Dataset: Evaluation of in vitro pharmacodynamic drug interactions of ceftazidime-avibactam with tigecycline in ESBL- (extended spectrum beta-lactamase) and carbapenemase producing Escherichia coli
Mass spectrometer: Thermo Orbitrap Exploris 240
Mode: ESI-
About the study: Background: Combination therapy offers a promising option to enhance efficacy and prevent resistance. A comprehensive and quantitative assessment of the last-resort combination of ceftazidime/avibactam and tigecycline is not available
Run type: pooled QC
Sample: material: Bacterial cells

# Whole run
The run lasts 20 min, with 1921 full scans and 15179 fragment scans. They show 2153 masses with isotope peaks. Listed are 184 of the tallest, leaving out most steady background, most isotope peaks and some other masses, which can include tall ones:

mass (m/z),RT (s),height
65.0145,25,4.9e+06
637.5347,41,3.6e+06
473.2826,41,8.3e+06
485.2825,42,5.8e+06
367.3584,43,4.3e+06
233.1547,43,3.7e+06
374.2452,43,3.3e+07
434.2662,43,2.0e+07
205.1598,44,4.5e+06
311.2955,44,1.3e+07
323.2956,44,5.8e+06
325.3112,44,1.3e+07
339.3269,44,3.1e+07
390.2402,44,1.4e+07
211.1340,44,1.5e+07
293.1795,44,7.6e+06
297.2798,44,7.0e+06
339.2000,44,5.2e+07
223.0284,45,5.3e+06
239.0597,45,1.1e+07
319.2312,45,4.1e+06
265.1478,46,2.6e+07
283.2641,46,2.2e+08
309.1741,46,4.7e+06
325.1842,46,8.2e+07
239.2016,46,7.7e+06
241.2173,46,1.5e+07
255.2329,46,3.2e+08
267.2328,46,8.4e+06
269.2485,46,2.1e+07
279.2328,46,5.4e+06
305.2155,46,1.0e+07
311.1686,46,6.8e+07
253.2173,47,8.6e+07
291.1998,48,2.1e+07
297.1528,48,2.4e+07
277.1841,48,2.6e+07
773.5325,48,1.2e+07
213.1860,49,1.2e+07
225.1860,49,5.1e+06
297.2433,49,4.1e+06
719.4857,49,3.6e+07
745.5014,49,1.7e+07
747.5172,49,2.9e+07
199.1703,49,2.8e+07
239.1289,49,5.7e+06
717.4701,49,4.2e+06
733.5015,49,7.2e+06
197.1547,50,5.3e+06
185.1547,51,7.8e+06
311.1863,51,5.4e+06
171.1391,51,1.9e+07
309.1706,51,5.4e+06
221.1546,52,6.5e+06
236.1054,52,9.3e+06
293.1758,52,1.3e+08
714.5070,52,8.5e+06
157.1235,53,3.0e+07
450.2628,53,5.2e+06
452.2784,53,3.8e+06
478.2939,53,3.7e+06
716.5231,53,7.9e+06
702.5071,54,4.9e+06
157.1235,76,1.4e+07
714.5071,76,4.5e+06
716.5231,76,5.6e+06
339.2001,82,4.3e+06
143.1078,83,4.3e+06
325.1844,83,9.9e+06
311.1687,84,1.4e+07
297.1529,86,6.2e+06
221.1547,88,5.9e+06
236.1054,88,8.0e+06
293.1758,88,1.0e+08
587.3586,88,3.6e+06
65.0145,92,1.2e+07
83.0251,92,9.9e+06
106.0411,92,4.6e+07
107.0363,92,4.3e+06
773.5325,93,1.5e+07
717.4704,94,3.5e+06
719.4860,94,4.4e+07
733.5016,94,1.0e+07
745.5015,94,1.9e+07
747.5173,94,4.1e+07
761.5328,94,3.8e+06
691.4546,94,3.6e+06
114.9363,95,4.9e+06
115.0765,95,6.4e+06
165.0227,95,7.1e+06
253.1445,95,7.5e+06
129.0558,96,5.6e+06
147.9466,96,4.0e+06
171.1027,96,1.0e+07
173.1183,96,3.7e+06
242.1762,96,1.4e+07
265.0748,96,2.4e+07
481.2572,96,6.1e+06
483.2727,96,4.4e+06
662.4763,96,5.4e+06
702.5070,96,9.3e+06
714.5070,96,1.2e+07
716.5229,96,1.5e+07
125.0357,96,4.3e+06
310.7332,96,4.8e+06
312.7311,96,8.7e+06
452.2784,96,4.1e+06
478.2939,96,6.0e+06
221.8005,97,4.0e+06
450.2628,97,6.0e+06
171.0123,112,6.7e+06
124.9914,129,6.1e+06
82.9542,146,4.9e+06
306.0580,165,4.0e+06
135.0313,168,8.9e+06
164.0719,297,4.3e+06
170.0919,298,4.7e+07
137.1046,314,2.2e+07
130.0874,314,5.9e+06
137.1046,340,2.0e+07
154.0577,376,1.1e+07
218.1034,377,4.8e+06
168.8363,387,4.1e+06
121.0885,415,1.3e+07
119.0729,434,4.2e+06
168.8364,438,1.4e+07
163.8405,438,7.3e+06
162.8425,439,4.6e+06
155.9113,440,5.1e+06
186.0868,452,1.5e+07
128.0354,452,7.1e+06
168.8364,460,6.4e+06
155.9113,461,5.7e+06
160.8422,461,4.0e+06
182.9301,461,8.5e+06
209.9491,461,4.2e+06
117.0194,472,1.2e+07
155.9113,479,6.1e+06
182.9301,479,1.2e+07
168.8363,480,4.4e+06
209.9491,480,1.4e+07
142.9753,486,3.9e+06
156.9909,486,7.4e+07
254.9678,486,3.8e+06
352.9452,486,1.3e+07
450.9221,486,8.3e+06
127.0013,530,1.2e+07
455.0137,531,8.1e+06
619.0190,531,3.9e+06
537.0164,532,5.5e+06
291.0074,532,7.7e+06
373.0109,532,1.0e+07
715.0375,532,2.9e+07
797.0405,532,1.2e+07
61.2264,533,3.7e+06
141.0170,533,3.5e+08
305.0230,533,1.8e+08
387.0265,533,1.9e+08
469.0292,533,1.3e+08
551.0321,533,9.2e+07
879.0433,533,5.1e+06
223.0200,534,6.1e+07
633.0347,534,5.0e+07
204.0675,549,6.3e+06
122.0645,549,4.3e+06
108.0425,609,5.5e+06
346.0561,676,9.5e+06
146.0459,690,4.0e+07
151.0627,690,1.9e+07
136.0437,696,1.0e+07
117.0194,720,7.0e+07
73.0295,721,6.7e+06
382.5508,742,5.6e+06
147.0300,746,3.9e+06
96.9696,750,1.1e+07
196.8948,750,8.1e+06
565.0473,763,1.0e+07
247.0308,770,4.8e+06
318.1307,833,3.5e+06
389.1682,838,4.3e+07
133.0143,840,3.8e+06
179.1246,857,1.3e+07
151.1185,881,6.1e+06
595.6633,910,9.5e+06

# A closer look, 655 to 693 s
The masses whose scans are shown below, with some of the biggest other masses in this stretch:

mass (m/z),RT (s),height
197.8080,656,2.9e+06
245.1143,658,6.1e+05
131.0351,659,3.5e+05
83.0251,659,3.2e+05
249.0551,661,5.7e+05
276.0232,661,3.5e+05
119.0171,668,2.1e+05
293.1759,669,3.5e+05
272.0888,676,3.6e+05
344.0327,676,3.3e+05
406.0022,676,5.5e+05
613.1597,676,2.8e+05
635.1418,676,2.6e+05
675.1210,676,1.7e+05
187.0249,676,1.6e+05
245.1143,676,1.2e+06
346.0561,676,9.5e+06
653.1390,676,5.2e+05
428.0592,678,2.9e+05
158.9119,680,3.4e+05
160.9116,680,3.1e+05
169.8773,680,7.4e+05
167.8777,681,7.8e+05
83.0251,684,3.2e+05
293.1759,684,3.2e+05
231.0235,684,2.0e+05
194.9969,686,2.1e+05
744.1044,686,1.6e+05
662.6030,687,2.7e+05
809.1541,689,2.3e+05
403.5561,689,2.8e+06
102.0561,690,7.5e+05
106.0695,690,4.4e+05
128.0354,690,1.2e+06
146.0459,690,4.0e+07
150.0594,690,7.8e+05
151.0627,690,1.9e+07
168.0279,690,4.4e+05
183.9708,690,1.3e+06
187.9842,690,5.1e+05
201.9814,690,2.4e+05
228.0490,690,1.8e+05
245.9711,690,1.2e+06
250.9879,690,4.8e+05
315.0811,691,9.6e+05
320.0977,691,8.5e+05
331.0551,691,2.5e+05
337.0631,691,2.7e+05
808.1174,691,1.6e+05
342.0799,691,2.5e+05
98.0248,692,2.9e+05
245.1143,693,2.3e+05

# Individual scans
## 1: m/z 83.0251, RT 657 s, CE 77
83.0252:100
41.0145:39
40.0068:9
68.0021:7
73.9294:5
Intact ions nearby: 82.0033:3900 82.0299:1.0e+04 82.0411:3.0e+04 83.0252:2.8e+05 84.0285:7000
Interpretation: C3H3N2O-; most likely C3H4N2O as [M-H]-. No structure assigned. Confidence 0.99.
Ranked candidates for C3H4N2O [M-H]-: N-cyanoacetamide, CC(=O)NC#N (43%); not listed (57%)
Annotated peaks: 68.0021 C2N2O-•; 83.0252 C3H3N2O- (precursor)

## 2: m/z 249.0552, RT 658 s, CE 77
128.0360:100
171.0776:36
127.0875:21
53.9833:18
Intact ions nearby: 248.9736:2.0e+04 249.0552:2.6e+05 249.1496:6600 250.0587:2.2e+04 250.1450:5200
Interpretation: Best structure, with high confidence: gamma-Glutamylcysteine, NC(CCC(=O)NC(CS)C(=O)O)C(=O)O (C8H14N2O5S, [M-H]-). Confidence 0.90.
Ranked candidates for C8H14N2O5S [M-H]-: gamma-Glutamylcysteine, NC(CCC(=O)NC(CS)C(=O)O)C(=O)O (90%); not listed (10%)
Annotated peaks: 127.0875 C6H11N2O-; 128.0360 C5H6NO3-; 171.0776 C7H11N2O3- (loss of CH2O2S)

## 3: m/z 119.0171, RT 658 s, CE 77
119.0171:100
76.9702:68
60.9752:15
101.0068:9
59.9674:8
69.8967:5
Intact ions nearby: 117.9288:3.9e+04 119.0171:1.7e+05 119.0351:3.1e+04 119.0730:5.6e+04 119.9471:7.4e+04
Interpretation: Best ion formula, uncertain: C4H7O2S-. Confidence 0.51.
Annotated peaks: 60.9752 CHOS- (loss of C3H6O); 76.9702 CHO2S- (loss of C3H6); 101.0068 C4H5OS- (loss of H2O); 119.0171 C4H7O2S- (precursor)

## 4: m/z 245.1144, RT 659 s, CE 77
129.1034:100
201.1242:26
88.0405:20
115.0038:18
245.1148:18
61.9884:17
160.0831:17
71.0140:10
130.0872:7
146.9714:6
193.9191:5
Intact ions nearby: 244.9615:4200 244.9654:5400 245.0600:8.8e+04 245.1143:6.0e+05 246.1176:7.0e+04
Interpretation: Composition C10H17N2O5-; not identified further. Confidence 1.00.
Annotated peaks: 71.0140 C3H3O2-; 88.0405 C3H6NO2-; 115.0038 C4H3O4-; 129.1034 C6H13N2O-; 130.0872 C6H12NO2-; 201.1242 C9H17N2O3- (loss of CO2); 245.1148 C10H17N2O5- (precursor)

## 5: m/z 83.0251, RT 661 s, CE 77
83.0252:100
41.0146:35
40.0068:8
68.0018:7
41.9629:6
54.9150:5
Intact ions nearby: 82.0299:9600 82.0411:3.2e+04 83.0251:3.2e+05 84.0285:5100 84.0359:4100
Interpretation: C3H3N2O-; most likely C3H4N2O as [M-H]-. No structure assigned. Confidence 0.97.
Ranked candidates for C3H4N2O [M-H]-: N-cyanoacetamide, CC(=O)NC#N (43%); not listed (57%)
Annotated peaks: 68.0018 C2N2O-•; 83.0252 C3H3N2O- (precursor)

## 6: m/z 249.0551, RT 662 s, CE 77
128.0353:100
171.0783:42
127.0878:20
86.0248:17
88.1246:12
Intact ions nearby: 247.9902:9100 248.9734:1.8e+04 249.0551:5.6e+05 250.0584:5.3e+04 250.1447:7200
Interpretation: Best structure, with high confidence: gamma-Glutamylcysteine, NC(CCC(=O)NC(CS)C(=O)O)C(=O)O (C8H14N2O5S, [M-H]-). Confidence 0.92.
Ranked candidates for C8H14N2O5S [M-H]-: gamma-Glutamylcysteine, NC(CCC(=O)NC(CS)C(=O)O)C(=O)O (92%); not listed (8%)
Annotated peaks: 86.0248 C3H4NO2-; 127.0878 C6H11N2O-; 128.0353 C5H6NO3-; 171.0783 C7H11N2O3- (loss of CH2O2S)

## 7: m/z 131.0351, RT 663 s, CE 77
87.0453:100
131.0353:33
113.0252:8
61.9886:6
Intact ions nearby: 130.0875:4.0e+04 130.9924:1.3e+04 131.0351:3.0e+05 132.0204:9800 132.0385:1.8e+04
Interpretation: Composition C5H7O4-; not identified further. Confidence 1.00.
Annotated peaks: 87.0453 C4H7O2- (loss of CO2); 113.0252 C5H5O3- (loss of H2O); 131.0353 C5H7O4- (precursor)

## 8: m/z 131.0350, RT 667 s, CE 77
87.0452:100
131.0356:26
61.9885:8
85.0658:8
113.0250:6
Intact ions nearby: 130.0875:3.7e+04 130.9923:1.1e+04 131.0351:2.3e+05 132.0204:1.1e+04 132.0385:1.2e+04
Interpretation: Composition C5H7O4-; not identified further. Confidence 1.00.
Annotated peaks: 87.0452 C4H7O2- (loss of CO2); 113.0250 C5H5O3- (loss of H2O); 131.0356 C5H7O4- (precursor)

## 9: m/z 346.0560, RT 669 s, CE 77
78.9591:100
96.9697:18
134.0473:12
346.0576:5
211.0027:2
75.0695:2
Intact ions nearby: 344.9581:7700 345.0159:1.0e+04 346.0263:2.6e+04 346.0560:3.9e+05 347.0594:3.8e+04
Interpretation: Composition C10H13N5O7P-; not identified further. Confidence 1.00. Class: Purine nucleotides.
Annotated peaks: 78.9591 O3P-; 96.9697 H2O4P-; 134.0473 C5H4N5-; 346.0576 C10H13N5O7P- (precursor)

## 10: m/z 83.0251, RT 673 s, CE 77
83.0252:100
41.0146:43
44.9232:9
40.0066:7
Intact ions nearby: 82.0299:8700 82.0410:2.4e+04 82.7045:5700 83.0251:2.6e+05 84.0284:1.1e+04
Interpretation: Composition C3H3N2O-; not identified further. Confidence 1.00.
Ranked candidates for C3H4N2O [M-H]-: 1,3-Dihydroimidazol-2-one, O=c1[nH]cc[nH]1 (28%); Cyanoacetamide, N#CCC(N)=O (6%); 4H-1,3-oxazol-5-imine, N=C1CN=CO1 (5%); not listed (61%)

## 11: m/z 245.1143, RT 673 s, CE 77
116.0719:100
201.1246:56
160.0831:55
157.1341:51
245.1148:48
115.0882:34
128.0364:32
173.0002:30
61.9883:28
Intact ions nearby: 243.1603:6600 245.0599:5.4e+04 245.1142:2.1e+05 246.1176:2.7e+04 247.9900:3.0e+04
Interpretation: Composition C10H17N2O5-; not identified further. Confidence 1.00.
Annotated peaks: 115.0882 C5H11N2O-; 116.0719 C5H10NO2-; 157.1341 C8H17N2O- (loss of C2O4); 201.1246 C9H17N2O3- (loss of CO2); 245.1148 C10H17N2O5- (precursor)

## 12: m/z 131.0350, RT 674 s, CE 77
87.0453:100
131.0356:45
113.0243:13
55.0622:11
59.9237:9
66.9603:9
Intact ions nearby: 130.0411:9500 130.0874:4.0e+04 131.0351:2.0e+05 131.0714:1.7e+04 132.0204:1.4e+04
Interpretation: Composition C5H7O4-; not identified further. Confidence 1.00.
Annotated peaks: 87.0453 C4H7O2- (loss of CO2); 113.0243 C5H5O3- (loss of H2O); 131.0356 C5H7O4- (precursor)

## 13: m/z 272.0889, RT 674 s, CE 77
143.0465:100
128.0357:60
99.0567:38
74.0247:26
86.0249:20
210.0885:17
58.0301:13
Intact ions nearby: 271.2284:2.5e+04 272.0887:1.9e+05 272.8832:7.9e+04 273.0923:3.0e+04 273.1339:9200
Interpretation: Composition C10H14N3O6-; not identified further. Confidence 0.99.
Annotated peaks: 58.0301 C2H4NO-; 74.0247 C2H4NO2-; 86.0249 C3H4NO2-; 99.0567 C4H7N2O-; 128.0357 C5H6NO3-; 143.0465 C5H7N2O3-; 210.0885 C9H12N3O3- (loss of CH2O3)

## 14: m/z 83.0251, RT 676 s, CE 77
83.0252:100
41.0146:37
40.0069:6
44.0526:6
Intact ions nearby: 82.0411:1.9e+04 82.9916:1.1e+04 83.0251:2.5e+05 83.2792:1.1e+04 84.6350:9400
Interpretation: Composition C3H3N2O-; not identified further. Confidence 1.00.

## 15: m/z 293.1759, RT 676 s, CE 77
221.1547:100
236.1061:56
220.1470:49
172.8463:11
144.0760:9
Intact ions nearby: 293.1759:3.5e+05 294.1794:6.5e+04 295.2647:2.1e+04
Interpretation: C17H25O4-; most likely C17H26O4 as [M-H]-. No structure assigned. Confidence 0.96.
Ranked candidates for C17H26O4 [M-H]-: CC(C)(C)C1=CC(O)(CCC(=O)O)C=C(C(C)(C)C)C1=O (36%); CCOC(=O)C1=CC(O)(C(C)(C)C)C(=O)C(C(C)(C)C)=C1 (4%); (3,5-ditert-butyl-4-hydroxyphenyl) 3-hydroxypropanoate, CC(C)(C)c1cc(OC(=O)CCO)cc(C(C)(C)C)c1O (4%); not listed (56%)
Annotated peaks: 220.1470 C14H20O2-•; 221.1547 C14H21O2- (loss of C3H4O2); 236.1061 C13H16O4-•

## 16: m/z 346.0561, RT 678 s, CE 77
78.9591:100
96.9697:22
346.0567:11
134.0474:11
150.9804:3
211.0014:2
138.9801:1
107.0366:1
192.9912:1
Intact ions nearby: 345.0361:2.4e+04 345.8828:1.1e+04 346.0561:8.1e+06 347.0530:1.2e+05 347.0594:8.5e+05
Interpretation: Level 2: adenosine 5'-monophosphate | C10H14N5O7P | [M-H]- | Nc1ncnc2c1ncn2C1OC(COP(=O)(O)O)C(O)C1O The spectrum does not separate it from 3'-AMP (Nc1ncnc2c1ncn2C1OC(CO)C(OP(=O)(O)O)C1O).
Annotated peaks: 78.9591 O3P-; 96.9697 H2O4P-; 107.0366 C4H3N4-; 134.0474 C5H4N5-; 138.9801 C2H4O5P-; 150.9804 C3H4O5P-; 211.0014 C5H8O7P-; 346.0567 C10H13N5O7P- (precursor)

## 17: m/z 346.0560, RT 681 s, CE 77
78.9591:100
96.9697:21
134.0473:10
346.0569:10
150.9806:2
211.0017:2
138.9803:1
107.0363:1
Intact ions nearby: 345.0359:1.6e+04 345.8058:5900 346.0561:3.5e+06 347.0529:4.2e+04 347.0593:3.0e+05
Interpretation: [M-H]- of adenosine 5'-monophosphate (C10H14N5O7P); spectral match. Nc1ncnc2c1ncn2C1OC(COP(=O)(O)O)C(O)C1O Ambiguous: 3'-AMP (Nc1ncnc2c1ncn2C1OC(CO)C(OP(=O)(O)O)C1O) fits too.
Annotated peaks: 78.9591 O3P-; 96.9697 H2O4P-; 134.0473 C5H4N5-; 138.9803 C2H4O5P-; 346.0569 C10H13N5O7P- (precursor)

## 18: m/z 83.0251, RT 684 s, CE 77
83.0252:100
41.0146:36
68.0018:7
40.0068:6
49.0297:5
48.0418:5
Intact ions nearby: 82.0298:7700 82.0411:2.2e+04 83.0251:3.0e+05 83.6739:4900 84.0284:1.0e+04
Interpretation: C3H3N2O-; most likely C3H4N2O as [M-H]-. No structure assigned. Confidence 0.97.
Ranked candidates for C3H4N2O [M-H]-: N-cyanoacetamide, CC(=O)NC#N (43%); not listed (57%)
Annotated peaks: 68.0018 C2N2O-•; 83.0252 C3H3N2O- (precursor)

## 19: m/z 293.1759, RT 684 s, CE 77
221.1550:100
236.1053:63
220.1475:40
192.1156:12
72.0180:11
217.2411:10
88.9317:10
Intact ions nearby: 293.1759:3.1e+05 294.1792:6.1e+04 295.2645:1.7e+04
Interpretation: Level 4: C17H25O4-.
Annotated peaks: 192.1156 C12H16O2-•; 220.1475 C14H20O2-•; 221.1550 C14H21O2- (loss of C3H4O2); 236.1053 C13H16O4-•

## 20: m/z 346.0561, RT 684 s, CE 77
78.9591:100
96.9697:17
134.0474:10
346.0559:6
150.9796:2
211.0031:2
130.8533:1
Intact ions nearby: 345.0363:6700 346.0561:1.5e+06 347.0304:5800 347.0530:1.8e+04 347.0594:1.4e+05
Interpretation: Level 2: adenosine 5'-monophosphate | C10H14N5O7P | [M-H]- | Nc1ncnc2c1ncn2C1OC(COP(=O)(O)O)C(O)C1O Could also be 3'-AMP (Nc1ncnc2c1ncn2C1OC(CO)C(OP(=O)(O)O)C1O).
Annotated peaks: 78.9591 O3P-; 96.9697 H2O4P-; 134.0474 C5H4N5-; 150.9796 C3H4O5P-; 211.0031 C6H4N4O3P-; 346.0559 C10H13N5O7P- (precursor)

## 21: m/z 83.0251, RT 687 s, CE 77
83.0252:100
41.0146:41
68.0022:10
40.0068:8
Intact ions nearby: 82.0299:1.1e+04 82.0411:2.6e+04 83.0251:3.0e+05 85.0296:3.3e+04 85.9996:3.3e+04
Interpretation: C3H3N2O-; most likely C3H4N2O as [M-H]-. No structure assigned. Confidence 0.99.
Ranked candidates for C3H4N2O [M-H]-: N-cyanoacetamide, CC(=O)NC#N (43%); not listed (57%)
Annotated peaks: 68.0022 C2N2O-•; 83.0252 C3H3N2O- (precursor)

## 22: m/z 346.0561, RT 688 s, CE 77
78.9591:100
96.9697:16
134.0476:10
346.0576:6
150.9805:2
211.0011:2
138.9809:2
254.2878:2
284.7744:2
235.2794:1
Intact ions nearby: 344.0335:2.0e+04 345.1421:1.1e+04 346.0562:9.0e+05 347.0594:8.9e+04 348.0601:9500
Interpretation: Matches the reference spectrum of adenosine 5'-monophosphate. Formula C10H14N5O7P, ion [M-H]-, structure Nc1ncnc2c1ncn2C1OC(COP(=O)(O)O)C(O)C1O. Could also be 3'-AMP (Nc1ncnc2c1ncn2C1OC(CO)C(OP(=O)(O)O)C1O).
Annotated peaks: 78.9591 O3P-; 96.9697 H2O4P-; 134.0476 C5H4N5-; 150.9805 C3H4O5P-; 211.0011 C5H8O7P-; 346.0576 C10H13N5O7P- (precursor)

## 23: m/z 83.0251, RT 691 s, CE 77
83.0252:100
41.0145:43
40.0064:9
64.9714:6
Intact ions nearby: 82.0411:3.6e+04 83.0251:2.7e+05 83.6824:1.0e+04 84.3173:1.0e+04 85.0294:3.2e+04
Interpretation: Composition C3H3N2O-; not identified further. Confidence 1.00.
Ranked candidates for C3H4N2O [M-H]-: 1,3-Dihydroimidazol-2-one, O=c1[nH]cc[nH]1 (28%); Cyanoacetamide, N#CCC(N)=O (6%); 4H-1,3-oxazol-5-imine, N=C1CN=CO1 (5%); not listed (61%)

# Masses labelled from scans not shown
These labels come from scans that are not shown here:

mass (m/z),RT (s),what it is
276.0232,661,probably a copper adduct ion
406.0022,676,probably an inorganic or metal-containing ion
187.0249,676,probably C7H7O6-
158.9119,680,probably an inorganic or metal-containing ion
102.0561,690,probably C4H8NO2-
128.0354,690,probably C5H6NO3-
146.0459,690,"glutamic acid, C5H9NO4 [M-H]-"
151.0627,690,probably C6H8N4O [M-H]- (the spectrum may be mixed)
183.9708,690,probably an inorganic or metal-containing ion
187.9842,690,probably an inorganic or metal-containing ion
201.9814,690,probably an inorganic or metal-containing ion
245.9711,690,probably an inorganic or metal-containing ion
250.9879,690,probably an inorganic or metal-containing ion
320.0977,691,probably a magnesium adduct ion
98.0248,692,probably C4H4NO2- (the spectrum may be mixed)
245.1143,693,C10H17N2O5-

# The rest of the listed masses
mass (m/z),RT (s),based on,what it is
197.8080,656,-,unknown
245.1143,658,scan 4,C10H17N2O5-
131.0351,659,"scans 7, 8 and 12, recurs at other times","C5H7O4- (perhaps background, or a peak's tail)"
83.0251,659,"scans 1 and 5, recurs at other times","probably C3H4N2O [M-H]- (perhaps background, or a peak's tail)"
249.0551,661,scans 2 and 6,"gamma-Glutamylcysteine, C8H14N2O5S [M-H]-"
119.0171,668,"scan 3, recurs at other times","tentatively C4H7O2S- (perhaps background, or a peak's tail)"
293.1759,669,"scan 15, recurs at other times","probably C17H26O4 [M-H]- (perhaps background, or a peak's tail)"
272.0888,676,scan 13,C10H14N3O6-
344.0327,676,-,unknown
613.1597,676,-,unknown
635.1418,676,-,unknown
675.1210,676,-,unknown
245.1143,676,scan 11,C10H17N2O5-
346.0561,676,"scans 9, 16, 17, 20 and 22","putatively adenosine 5'-monophosphate or an isomer, C10H14N5O7P [M-H]-"
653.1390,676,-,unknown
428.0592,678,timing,probably [M-H+CH3COONa]- of the molecule that gives 346.0561 (putatively adenosine 5'-monophosphate or an isomer)
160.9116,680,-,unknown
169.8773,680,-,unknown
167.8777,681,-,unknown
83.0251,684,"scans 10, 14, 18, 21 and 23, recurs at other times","probably C3H4N2O [M-H]- (perhaps background, or a peak's tail)"
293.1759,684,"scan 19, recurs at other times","C17H25O4- (perhaps background, or a peak's tail)"
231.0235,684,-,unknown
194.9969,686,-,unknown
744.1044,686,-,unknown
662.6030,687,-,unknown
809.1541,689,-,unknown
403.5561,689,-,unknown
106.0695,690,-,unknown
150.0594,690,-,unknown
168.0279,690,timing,probably [M+Na-2H]- of the molecule that gives 146.0459 (glutamic acid)
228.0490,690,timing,probably [M-H+CH3COONa]- of the molecule that gives 146.0459 (glutamic acid)
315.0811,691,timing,probably [2M+Na-2H]- of the molecule that gives 146.0459 (glutamic acid)
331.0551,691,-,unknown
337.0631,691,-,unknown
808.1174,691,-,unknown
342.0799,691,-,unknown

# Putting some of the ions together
- At 676 s, 2 masses probably come from one molecule, putatively adenosine 5'-monophosphate or an isomer (C10H14N5O7P): 346.0561 [M-H]- and 428.0592 [M-H+CH3COONa]-.
- At 690 s, 4 masses probably come from one molecule, glutamic acid (C5H9NO4): 146.0459 [M-H]-, 168.0279 [M+Na-2H]-, 228.0490 [M-H+CH3COONa]- and 315.0811 [2M+Na-2H]-.